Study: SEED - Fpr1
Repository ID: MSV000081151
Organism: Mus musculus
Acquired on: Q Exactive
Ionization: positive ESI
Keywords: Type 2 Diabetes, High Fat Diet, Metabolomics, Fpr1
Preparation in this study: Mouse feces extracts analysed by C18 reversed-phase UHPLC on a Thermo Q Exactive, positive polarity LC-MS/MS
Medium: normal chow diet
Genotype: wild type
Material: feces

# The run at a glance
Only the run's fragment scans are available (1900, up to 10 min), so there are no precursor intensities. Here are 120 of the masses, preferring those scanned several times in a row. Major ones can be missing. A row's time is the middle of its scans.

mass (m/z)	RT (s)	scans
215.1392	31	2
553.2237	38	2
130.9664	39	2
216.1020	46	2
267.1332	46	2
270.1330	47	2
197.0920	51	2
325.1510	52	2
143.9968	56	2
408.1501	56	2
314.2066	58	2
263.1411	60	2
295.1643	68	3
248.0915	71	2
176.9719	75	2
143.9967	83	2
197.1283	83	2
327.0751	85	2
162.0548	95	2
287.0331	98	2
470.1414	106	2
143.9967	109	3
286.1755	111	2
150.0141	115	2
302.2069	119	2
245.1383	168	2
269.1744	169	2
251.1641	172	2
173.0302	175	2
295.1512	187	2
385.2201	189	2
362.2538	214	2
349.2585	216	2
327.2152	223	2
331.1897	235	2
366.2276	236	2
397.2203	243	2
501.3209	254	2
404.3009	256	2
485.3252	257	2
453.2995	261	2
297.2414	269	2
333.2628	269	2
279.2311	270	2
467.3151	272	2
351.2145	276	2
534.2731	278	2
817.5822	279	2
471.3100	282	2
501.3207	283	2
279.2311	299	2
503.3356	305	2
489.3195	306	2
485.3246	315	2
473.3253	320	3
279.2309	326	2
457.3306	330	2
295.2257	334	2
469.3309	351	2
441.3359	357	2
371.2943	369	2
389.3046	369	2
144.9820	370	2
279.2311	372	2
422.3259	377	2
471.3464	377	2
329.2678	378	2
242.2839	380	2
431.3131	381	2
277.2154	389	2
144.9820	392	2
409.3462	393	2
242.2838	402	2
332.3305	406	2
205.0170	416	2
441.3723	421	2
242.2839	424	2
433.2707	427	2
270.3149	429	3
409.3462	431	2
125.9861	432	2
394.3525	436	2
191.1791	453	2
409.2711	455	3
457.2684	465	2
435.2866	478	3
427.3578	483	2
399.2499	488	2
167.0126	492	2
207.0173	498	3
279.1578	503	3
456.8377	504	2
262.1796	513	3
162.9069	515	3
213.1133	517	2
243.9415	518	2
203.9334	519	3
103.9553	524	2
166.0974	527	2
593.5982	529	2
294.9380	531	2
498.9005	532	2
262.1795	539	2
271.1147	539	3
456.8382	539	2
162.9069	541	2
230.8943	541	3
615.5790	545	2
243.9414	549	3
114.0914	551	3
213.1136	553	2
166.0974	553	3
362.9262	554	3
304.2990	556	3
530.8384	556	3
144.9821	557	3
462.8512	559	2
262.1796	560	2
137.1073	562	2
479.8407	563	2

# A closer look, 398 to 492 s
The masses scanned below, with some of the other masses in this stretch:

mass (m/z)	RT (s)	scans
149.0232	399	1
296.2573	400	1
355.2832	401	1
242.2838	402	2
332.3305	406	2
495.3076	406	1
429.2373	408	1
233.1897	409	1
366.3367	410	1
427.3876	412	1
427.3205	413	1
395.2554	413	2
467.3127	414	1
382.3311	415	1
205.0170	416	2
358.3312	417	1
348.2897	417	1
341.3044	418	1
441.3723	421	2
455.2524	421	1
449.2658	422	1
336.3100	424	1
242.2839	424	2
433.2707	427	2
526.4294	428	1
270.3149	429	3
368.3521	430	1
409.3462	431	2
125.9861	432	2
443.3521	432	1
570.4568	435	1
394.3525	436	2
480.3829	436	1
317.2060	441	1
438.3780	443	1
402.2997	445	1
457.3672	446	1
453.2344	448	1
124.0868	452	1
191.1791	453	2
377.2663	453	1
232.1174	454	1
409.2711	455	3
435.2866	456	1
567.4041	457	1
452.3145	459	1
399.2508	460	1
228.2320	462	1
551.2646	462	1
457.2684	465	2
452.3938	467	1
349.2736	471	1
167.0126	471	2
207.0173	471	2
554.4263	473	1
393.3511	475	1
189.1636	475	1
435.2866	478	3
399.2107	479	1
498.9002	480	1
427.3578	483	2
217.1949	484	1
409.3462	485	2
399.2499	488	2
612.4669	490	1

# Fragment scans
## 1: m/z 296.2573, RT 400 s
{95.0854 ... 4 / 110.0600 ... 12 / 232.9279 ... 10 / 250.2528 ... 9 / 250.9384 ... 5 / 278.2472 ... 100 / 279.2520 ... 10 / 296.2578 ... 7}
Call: Ion formula C18H34NO2+; adduct and structure open.
Fragment ions:
296.2578 = C18H34NO2+ precursor
278.2472 = C18H32NO+
250.2528 = C17H32N+
110.0600 = C6H8NO+
95.0854 = C7H11+

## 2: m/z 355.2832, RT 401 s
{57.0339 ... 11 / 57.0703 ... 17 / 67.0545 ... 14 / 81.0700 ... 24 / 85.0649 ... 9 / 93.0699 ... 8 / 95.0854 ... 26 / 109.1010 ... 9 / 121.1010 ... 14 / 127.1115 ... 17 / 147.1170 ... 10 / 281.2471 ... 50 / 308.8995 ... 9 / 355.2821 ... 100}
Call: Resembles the [M+H-H2O]+ spectrum of MG 18:1 (m/z 339.2894); the precursor differs by +O. 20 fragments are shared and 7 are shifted. That gives C21H39O4+. The link is tentative.
Fragment ions:
355.2821 = C21H39O4+ precursor
281.2471 = C18H33O2+
127.1115 = C8H15O+
121.1010 = C9H13+
109.1010 = C8H13+
95.0854 = C7H11+
93.0699 = C7H9+
85.0649 = C5H9O+
81.0700 = C6H9+
67.0545 = C5H7+
57.0703 = C4H9+
57.0339 = C3H5O+

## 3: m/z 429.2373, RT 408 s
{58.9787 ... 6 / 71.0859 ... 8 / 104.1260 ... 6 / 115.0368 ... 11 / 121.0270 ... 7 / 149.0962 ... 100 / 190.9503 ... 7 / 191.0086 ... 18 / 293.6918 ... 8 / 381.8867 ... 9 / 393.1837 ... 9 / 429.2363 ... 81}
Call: Low-mass fragments fit 149.0962 C10H13O+, 71.0859 C5H11+.

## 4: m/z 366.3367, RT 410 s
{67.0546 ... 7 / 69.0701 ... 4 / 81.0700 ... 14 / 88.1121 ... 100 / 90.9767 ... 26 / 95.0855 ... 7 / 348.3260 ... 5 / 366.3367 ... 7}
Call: C23H44NO2+; most likely C23H43NO2 as [M+H]+. No structure assigned.
Fragment ions:
366.3367 = C23H44NO2+ precursor
348.3260 = C23H42NO+
95.0855 = C7H11+
88.1121 = C5H14N+
81.0700 = C6H9+
69.0701 = C5H9+
67.0546 = C5H7+
Ranked candidates for C23H43NO2 [M+H]+:
0.48 N-pentyl-11-[(2S,3R)-3-pentyloxiran-2-yl]undec-9-enamide, CCCCCNC(=O)CCCCCCCC=CCC1OC1CCCCC
0.52 not listed

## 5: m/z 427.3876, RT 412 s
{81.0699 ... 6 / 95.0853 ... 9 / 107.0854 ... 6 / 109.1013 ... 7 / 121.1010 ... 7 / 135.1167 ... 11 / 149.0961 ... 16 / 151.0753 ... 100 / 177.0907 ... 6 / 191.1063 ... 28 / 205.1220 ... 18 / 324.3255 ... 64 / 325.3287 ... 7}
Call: [M+H]+ of C25H50N2O3; probably carboxymethyl-dimethyl-[3-(octadecanoylamino)propyl]azanium, CCCCCCCCCCCCCCCCCC(=O)NCCC[N+](C)(C)CC(=O)[O-] or a near isomer. Class: Carboxylic acids and derivatives. This scan alone may not settle the call.
Fragment ions:
324.3255 = C21H42NO+
205.1220 = C13H17O2+
191.1063 = C12H15O2+
177.0907 = C11H13O2+
151.0753 = C9H11O2+
149.0961 = C10H13O+
135.1167 = C10H15+
121.1010 = C9H13+
109.1013 = C8H13+
107.0854 = C8H11+
95.0853 = C7H11+
81.0699 = C6H9+

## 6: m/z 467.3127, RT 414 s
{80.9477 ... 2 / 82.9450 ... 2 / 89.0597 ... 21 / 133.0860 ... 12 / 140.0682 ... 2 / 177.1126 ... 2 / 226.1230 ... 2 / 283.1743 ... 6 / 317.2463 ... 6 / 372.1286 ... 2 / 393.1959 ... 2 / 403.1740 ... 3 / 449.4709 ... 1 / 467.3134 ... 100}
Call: C28H44NaO4+; most likely C28H44O4 as [M+Na]+. No structure assigned. Class: Prenol lipids. Another ion of the same compound would help confirm this.

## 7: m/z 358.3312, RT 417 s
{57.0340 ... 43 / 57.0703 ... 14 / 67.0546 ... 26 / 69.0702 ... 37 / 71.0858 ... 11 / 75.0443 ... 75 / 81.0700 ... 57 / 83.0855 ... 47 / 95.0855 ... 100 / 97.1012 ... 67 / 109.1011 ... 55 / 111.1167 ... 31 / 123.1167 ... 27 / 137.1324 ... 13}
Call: C21H44NO3+; most likely C21H40O3 as [M+NH4]+. No structure assigned.
Fragment ions:
137.1324 = C10H17+
123.1167 = C9H15+
111.1167 = C8H15+
109.1011 = C8H13+
97.1012 = C7H13+
95.0855 = C7H11+
83.0855 = C6H11+
81.0700 = C6H9+
75.0443 = C3H7O2+
71.0858 = C5H11+
69.0702 = C5H9+
67.0546 = C5H7+
57.0703 = C4H9+
57.0340 = C3H5O+

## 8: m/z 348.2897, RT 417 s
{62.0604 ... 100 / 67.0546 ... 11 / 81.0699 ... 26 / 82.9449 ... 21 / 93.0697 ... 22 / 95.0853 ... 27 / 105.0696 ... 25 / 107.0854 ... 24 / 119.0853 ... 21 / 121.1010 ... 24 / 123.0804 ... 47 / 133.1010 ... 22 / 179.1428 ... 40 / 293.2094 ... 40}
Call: NAE 20:4, C22H37NO2, [M+H]+; N-acylethanolamine by its class-specific fragments. The chain is known only by its carbons and double bonds.
Fragment ions:
179.1428 = C12H19O+
133.1010 = C10H13+
123.0804 = C8H11O+
121.1010 = C9H13+
119.0853 = C9H11+
107.0854 = C8H11+
105.0696 = C8H9+
95.0853 = C7H11+
93.0697 = C7H9+
81.0699 = C6H9+
67.0546 = C5H7+
62.0604 = C2H8NO+

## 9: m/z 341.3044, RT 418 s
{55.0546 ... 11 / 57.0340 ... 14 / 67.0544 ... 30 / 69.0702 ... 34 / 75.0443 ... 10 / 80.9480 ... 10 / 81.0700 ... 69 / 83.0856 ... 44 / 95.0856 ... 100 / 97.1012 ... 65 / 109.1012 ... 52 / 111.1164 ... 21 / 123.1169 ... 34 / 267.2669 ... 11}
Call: Comes out with scan 7, and together they fit one molecule, C21H40O3, as [M+NH4]+ there and [M+H]+ here. That would make the ion C21H41O3+.
Fragment ions:
267.2669 = C18H35O+
123.1169 = C9H15+
111.1164 = C8H15+
109.1012 = C8H13+
97.1012 = C7H13+
95.0856 = C7H11+
83.0856 = C6H11+
81.0700 = C6H9+
69.0702 = C5H9+
67.0544 = C5H7+
57.0340 = C3H5O+
55.0546 = C4H7+

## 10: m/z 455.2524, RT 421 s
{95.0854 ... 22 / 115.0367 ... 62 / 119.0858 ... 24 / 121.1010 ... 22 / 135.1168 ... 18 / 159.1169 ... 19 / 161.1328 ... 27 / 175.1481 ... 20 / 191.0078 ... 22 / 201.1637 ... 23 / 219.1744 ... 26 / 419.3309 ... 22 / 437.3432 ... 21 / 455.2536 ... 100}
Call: Low-mass fragments fit 161.1328 C12H17+, 159.1169 C12H15+, 135.1168 C10H15+, 121.1010 C9H13+, 119.0858 C9H11+, 95.0854 C7H11+.

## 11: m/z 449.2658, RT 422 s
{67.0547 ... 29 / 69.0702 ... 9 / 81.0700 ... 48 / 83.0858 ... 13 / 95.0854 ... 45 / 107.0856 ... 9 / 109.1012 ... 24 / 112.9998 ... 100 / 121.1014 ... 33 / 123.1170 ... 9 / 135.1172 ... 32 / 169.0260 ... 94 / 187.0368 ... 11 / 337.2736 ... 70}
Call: C22H42O7P+; most likely C22H41O7P as [M+H]+. No structure assigned. Class: Glycerophospholipids.
Fragment ions:
337.2736 = C21H37O3+
187.0368 = C4H12O6P+
169.0260 = C4H10O5P+
135.1172 = C10H15+
123.1170 = C9H15+
121.1014 = C9H13+
112.9998 = CH6O4P+
109.1012 = C8H13+
107.0856 = C8H11+
95.0854 = C7H11+
83.0858 = C6H11+
81.0700 = C6H9+
69.0702 = C5H9+
67.0547 = C5H7+
Ranked candidates for C22H41O7P [M+H]+:
0.44 CCCCCC=CCC=CCCCCCCCC(=O)OCC(O)COP(=O)(O)OC
0.05 CCCCCC=CCC=CCCCCCCCC(=O)OC(CO)COP(=O)(O)OC (in silico)
0.51 not listed

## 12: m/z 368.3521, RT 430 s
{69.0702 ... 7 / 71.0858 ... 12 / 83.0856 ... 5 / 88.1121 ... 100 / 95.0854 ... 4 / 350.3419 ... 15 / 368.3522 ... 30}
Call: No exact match. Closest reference: 3-hydroxyhexadecanoyl amylamine, CCCCCCCCCCCCCC(O)CC(=O)NCCCCC ([M+H]+ 342.3367), shifted by +26.0157 (+C2H2). 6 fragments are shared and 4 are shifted. Formula C23H45NO2, [M+H]+. The formula is firmer than the structure.
Fragment ions:
368.3522 = C23H46NO2+ precursor
350.3419 = C23H44NO+
95.0854 = C7H11+
88.1121 = C5H14N+
83.0856 = C6H11+
71.0858 = C5H11+
69.0702 = C5H9+

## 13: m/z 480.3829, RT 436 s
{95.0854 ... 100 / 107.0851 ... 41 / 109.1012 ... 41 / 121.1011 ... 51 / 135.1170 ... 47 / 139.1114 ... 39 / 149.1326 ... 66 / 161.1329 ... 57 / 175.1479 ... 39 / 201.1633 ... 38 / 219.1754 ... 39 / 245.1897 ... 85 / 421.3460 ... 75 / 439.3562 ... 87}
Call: Ion formula probably C32H50NO2+.
Fragment ions:
439.3562 = C30H47O2+
421.3460 = C30H45O+
245.1897 = C17H25O+
219.1754 = C15H23O+
201.1633 = C15H21+
175.1479 = C13H19+
161.1329 = C12H17+
149.1326 = C11H17+
139.1114 = C9H15O+
135.1170 = C10H15+
121.1011 = C9H13+
109.1012 = C8H13+
107.0851 = C8H11+
95.0854 = C7H11+

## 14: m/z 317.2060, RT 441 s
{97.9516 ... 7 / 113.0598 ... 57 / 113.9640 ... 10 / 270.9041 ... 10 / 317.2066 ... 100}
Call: Ion formula probably C15H29N2O5+.
Fragment ions:
317.2066 = C15H29N2O5+ precursor
113.0598 = C6H9O2+

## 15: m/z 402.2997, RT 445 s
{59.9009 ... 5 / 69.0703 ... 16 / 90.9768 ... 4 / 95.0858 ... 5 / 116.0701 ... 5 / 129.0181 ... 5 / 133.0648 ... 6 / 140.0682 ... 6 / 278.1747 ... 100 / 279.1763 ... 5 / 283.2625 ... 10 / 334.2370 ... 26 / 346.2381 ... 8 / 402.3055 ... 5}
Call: C25H40NO3+; most likely C25H39NO3 as [M+H]+. No structure assigned.
Fragment ions:
346.2381 = C21H32NO3+
334.2370 = C20H32NO3+
283.2625 = C18H35O2+
278.1747 = C16H24NO3+
133.0648 = C9H9O+
116.0701 = C5H10NO2+
95.0858 = C7H11+
69.0703 = C5H9+
Ranked candidates for C25H39NO3 [M+H]+:
0.42 CCCCCC1=C(NCC(C)C)C(O)=C(CC=C(C)CCC=C(C)C)C(=O)C1=O
0.25 CCCCCC1=C(NCCCC)C(O)=C(CC=C(C)CCC=C(C)C)C(=O)C1=O
0.05 CCCCCc1cc(O)c(CC=C(C)CCC=C(C)C)c(O)c1C(=O)NC(C)C
0.28 not listed

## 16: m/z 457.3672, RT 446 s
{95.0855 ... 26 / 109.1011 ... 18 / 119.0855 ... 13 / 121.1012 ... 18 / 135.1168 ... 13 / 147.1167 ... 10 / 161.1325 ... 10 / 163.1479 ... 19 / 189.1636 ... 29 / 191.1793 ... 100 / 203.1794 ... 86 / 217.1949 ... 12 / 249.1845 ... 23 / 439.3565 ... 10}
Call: C30H49O3+; most likely C30H48O3 as [M+H]+. No structure assigned. Class: Prenol lipids.
Fragment ions:
439.3565 = C30H47O2+
249.1845 = C16H25O2+
217.1949 = C16H25+
203.1794 = C15H23+
191.1793 = C14H23+
189.1636 = C14H21+
163.1479 = C12H19+
161.1325 = C12H17+
147.1167 = C11H15+
135.1168 = C10H15+
121.1012 = C9H13+
119.0855 = C9H11+
109.1011 = C8H13+
95.0855 = C7H11+

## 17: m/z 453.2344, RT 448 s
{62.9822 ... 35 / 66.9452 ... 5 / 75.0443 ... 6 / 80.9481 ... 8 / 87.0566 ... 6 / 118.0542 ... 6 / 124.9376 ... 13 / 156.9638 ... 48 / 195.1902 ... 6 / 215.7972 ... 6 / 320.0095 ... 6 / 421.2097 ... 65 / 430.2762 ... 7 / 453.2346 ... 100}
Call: Mass differences fit CH4O to 421.2097. Low-mass fragments fit 75.0443 C3H7O2+.

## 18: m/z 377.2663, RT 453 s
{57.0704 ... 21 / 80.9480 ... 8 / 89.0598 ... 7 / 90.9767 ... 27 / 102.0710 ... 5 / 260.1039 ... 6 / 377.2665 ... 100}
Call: Ion formula probably C21H38NaO4+.

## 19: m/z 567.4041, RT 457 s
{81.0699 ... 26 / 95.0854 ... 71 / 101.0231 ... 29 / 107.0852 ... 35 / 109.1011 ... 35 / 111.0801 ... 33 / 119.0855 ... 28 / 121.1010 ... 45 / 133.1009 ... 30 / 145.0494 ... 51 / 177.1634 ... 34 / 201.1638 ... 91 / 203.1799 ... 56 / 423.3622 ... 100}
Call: Ion formula C36H55O5+; adduct and structure open. Class: Prenol lipids.
Fragment ions:
423.3622 = C30H47O+
203.1799 = C15H23+
201.1638 = C15H21+
177.1634 = C13H21+
145.0494 = C6H9O4+
133.1009 = C10H13+
121.1010 = C9H13+
119.0855 = C9H11+
111.0801 = C7H11O+
109.1011 = C8H13+
107.0852 = C8H11+
101.0231 = C4H5O3+
95.0854 = C7H11+
81.0699 = C6H9+

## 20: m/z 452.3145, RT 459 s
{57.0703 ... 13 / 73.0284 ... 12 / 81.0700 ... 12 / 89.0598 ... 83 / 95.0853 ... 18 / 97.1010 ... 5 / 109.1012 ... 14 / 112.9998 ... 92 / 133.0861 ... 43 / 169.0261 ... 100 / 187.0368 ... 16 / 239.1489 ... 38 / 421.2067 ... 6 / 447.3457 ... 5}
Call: Ion formula probably C22H47NO6P+.
Fragment ions:
187.0368 = C4H12O6P+
169.0261 = C4H10O5P+
112.9998 = CH6O4P+
109.1012 = C8H13+
97.1010 = C7H13+
95.0853 = C7H11+
81.0700 = C6H9+
73.0284 = C3H5O2+
57.0703 = C4H9+

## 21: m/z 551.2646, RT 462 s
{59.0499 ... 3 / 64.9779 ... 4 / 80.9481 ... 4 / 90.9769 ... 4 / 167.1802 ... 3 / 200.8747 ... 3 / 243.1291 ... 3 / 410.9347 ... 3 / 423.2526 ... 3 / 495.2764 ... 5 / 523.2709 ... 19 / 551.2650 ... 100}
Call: Mass differences fit CO to 523.2709. Low-mass fragments fit 167.1802 C12H23+, 59.0499 C3H7O+.

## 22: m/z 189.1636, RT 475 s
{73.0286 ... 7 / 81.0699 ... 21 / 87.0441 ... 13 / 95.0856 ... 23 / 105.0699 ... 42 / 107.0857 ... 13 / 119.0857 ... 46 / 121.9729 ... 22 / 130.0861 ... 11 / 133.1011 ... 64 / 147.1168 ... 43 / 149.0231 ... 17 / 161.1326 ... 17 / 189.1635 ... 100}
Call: Ion formula C14H21+; adduct and structure open.
Fragment ions:
189.1635 = C14H21+ precursor
161.1326 = C12H17+
147.1168 = C11H15+
133.1011 = C10H13+
119.0857 = C9H11+
107.0857 = C8H11+
105.0699 = C8H9+
95.0856 = C7H11+
81.0699 = C6H9+

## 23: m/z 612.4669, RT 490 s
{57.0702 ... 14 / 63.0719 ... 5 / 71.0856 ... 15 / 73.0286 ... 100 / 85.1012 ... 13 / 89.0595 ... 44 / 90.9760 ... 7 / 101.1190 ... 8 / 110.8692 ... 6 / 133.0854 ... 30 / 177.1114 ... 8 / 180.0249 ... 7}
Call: C31H66NO10+; most likely C31H62O10 as [M+NH4]+. No structure assigned.
Fragment ions:
177.1114 = C8H17O4+
133.0854 = C6H13O3+
89.0595 = C4H9O2+
85.1012 = C6H13+
73.0286 = C3H5O2+
71.0856 = C5H11+
57.0702 = C4H9+

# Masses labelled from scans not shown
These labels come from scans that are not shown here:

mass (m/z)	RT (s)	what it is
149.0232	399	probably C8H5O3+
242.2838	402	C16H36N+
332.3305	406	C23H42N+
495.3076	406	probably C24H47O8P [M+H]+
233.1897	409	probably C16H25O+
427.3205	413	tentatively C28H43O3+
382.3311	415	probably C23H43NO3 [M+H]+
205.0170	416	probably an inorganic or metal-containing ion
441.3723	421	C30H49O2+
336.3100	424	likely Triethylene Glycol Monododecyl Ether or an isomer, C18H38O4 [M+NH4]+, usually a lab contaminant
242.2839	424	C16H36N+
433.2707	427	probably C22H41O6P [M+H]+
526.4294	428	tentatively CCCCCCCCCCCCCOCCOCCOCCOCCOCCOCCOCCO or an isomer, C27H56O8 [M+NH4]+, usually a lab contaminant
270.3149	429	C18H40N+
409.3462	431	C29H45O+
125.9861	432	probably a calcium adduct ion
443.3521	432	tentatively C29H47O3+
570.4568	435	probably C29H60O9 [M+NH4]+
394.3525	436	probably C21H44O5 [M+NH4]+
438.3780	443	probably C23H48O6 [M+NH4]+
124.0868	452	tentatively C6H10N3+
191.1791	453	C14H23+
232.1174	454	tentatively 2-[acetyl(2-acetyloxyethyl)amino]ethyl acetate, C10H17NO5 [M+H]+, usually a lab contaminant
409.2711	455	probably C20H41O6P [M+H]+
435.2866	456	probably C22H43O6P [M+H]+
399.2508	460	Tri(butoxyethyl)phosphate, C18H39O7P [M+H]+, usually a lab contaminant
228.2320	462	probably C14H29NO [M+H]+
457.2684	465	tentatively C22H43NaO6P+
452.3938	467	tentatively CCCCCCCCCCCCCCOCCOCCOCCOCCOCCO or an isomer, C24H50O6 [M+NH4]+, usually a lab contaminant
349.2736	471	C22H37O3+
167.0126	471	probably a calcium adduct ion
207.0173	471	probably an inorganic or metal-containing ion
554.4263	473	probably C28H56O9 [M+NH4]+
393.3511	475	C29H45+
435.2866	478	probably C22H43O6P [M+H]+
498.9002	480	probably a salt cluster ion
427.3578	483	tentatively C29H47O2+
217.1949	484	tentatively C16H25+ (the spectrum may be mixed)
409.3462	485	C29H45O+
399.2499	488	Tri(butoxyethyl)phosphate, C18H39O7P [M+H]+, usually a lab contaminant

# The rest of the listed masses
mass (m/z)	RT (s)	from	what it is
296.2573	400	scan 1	C18H34NO2+
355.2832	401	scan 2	C21H39O4+
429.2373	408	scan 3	not assigned
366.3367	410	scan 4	probably C23H43NO2 [M+H]+
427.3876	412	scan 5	likely carboxymethyl-dimethyl-[3-(octadecanoylamino)propyl]azanium or an isomer, C25H50N2O3 [M+H]+, usually a lab contaminant
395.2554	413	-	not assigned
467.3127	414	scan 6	probably C28H44O4 [M+Na]+
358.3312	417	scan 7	probably C21H40O3 [M+NH4]+
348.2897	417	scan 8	NAE 20:4, C22H37NO2 [M+H]+
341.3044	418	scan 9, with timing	probably [M+H]+ of the molecule that gives 358.3312 (C21H40O3)
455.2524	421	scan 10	not assigned
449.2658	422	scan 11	probably C22H41O7P [M+H]+
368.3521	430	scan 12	probably C23H45NO2 [M+H]+
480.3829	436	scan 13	tentatively C32H50NO2+
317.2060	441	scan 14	tentatively C15H29N2O5+
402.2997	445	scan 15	probably C25H39NO3 [M+H]+
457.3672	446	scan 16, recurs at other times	probably C30H48O3 [M+H]+ (perhaps background, or a peak's tail)
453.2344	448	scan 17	not assigned
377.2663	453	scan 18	tentatively C21H38NaO4+
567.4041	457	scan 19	C36H55O5+
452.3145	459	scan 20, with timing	probably [M+NH4]+ of the molecule that gives 435.2866 (C22H43O6P)
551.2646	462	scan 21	not assigned
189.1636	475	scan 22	C14H21+
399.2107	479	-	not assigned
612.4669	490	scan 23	probably C31H62O10 [M+NH4]+

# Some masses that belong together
- At 417 s, 2 masses probably come from one molecule, C21H40O3: 358.3312 [M+NH4]+ and 341.3044 [M+H]+.
- At 456 s, 2 masses probably come from one molecule, C22H43O6P: 435.2866 [M+H]+ and 452.3145 [M+NH4]+.